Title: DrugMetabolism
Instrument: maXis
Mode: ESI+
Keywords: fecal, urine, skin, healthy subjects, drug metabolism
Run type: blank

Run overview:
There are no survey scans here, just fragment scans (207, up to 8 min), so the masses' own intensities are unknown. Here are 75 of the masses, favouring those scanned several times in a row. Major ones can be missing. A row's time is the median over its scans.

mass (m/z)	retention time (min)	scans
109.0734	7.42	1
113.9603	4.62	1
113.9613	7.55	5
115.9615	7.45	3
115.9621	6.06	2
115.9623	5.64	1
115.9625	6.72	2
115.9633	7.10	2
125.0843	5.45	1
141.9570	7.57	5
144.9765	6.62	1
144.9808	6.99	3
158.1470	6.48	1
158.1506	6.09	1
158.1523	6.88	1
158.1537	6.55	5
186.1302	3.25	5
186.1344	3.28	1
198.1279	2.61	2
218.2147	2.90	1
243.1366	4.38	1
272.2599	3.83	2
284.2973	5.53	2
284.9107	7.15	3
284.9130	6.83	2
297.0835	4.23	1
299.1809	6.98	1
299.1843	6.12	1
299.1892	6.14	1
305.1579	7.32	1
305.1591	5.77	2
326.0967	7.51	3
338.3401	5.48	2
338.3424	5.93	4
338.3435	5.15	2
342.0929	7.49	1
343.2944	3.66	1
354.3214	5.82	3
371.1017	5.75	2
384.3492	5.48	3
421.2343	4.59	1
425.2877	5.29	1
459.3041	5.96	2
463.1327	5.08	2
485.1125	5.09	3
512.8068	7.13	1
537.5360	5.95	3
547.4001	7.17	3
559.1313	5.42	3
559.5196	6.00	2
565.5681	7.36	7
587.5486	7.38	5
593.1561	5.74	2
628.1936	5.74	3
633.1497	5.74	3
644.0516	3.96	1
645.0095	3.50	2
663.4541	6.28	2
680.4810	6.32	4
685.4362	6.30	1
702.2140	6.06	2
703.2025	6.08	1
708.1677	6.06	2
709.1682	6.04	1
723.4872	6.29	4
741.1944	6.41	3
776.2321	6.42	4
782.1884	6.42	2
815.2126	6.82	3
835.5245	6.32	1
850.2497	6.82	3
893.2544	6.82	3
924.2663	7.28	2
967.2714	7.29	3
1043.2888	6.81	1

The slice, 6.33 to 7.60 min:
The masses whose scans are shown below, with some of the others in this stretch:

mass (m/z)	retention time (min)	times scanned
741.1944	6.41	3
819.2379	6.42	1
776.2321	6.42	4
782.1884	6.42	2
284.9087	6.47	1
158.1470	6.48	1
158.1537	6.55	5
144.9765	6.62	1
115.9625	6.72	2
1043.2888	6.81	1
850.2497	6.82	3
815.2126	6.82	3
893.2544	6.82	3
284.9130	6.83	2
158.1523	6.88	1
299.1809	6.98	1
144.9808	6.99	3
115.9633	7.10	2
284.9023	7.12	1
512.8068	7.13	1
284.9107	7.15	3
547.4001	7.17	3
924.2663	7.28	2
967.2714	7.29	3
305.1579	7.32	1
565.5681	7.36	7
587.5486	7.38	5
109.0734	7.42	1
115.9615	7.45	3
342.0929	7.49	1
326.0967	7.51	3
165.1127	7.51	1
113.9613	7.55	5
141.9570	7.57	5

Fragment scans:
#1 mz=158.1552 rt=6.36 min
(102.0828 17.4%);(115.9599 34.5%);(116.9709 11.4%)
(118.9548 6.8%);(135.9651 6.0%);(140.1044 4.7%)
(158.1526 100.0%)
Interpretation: Best ion formula, uncertain: C9H20NO+. This scan alone may not settle the call.

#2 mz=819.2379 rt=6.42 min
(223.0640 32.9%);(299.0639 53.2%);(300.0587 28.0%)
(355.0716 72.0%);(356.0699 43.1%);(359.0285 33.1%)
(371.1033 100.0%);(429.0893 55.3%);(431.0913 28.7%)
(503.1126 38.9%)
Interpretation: Reads as siloxane background ion. This scan alone may not settle the call. Estimated probability 0.93.

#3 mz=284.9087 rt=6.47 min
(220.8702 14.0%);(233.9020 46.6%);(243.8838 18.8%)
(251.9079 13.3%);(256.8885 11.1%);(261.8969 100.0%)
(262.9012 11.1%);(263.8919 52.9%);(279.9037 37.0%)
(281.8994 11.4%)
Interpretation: Reads as inorganic or metal-containing ion. Estimated probability 0.80.

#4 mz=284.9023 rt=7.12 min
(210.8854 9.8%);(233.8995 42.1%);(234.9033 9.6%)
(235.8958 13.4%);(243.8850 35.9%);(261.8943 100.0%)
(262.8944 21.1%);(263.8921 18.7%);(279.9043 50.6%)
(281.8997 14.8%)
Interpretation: Reads as inorganic or metal-containing ion. Estimated probability 0.80.

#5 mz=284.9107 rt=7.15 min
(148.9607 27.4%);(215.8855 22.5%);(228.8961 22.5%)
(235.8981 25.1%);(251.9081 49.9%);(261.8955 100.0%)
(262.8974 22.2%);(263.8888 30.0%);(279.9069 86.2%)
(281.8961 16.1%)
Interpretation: Reads as inorganic or metal-containing ion. Estimated probability 0.80.

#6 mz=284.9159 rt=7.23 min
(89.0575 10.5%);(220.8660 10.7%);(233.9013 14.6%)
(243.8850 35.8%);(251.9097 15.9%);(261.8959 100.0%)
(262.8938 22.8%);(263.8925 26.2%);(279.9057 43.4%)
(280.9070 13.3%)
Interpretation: Reads as inorganic or metal-containing ion. Estimated probability 0.80.

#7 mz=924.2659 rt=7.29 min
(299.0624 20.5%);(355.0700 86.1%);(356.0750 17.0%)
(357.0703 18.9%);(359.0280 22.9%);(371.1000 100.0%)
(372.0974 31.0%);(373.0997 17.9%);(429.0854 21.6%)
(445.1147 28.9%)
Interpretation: Reads as siloxane background ion. This scan alone may not settle the call. Estimated probability 0.93.

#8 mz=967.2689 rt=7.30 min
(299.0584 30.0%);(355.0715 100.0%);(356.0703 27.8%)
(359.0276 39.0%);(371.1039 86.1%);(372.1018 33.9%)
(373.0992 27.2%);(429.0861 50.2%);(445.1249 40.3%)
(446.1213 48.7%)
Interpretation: Reads as siloxane background ion. This scan alone may not settle the call. Estimated probability 0.93.

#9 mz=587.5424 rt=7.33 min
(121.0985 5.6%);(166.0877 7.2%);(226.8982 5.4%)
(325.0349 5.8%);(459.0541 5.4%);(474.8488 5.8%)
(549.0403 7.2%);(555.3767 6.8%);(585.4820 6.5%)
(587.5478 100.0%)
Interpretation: Ion formula C36H72N2NaO2+; adduct and structure open. This ion alone may not settle the call.

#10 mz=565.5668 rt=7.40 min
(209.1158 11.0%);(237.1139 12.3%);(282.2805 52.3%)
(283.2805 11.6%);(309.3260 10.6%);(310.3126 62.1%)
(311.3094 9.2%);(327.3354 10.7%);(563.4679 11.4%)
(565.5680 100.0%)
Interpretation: Best ion formula, uncertain: C36H73N2O2+.

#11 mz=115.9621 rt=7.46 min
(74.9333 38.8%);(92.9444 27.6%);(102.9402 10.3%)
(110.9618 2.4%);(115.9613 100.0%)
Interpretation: Reads as inorganic or metal-containing ion. This scan alone may not settle the call. Estimated probability 0.74.

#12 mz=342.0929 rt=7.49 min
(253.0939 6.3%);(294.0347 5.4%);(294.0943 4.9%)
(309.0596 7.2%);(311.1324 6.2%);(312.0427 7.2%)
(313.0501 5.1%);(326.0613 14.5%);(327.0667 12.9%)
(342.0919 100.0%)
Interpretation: Ranked ion formulas (unconfirmed): C13H16N3O8+ 0.39.

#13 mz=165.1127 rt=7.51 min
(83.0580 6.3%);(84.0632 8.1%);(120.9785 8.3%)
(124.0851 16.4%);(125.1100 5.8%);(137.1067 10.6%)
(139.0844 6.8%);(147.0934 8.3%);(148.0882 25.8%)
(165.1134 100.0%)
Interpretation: Ion formula C8H13N4+; adduct and structure open. This scan alone may not settle the call.

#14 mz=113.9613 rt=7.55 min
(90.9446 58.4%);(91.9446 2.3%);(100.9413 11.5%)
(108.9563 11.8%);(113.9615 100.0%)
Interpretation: Reads as inorganic or metal-containing ion. Estimated probability 0.80.

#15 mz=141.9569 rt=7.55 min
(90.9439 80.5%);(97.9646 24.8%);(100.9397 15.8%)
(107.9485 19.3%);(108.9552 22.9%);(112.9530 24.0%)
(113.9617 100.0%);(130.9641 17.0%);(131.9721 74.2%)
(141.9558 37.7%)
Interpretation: Reads as inorganic or metal-containing ion. Estimated probability 0.80.

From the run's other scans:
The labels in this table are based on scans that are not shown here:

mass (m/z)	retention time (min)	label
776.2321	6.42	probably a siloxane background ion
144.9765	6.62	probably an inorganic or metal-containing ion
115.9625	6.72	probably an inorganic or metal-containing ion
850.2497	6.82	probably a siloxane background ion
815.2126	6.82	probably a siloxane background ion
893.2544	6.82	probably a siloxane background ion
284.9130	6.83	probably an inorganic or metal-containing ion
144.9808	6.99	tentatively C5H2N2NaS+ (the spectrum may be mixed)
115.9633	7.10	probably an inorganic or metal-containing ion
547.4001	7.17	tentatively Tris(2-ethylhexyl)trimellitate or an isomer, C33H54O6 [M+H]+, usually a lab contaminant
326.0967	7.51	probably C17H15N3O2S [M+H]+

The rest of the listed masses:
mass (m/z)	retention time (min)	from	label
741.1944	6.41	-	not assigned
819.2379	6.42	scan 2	probably a siloxane background ion
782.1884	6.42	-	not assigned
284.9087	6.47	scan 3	probably an inorganic or metal-containing ion
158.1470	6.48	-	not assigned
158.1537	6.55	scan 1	tentatively C9H20NO+
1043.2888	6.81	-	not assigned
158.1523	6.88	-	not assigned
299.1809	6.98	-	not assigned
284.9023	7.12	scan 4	probably an inorganic or metal-containing ion
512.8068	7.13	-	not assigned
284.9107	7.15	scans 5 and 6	probably an inorganic or metal-containing ion
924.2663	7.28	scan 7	probably a siloxane background ion
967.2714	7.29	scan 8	probably a siloxane background ion
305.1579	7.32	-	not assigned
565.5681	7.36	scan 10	tentatively C36H73N2O2+
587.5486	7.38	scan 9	probably C36H72N2NaO2+
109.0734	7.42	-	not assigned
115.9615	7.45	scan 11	probably an inorganic or metal-containing ion
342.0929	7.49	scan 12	not assigned
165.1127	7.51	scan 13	probably C8H13N4+
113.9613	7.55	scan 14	probably an inorganic or metal-containing ion
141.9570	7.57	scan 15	probably an inorganic or metal-containing ion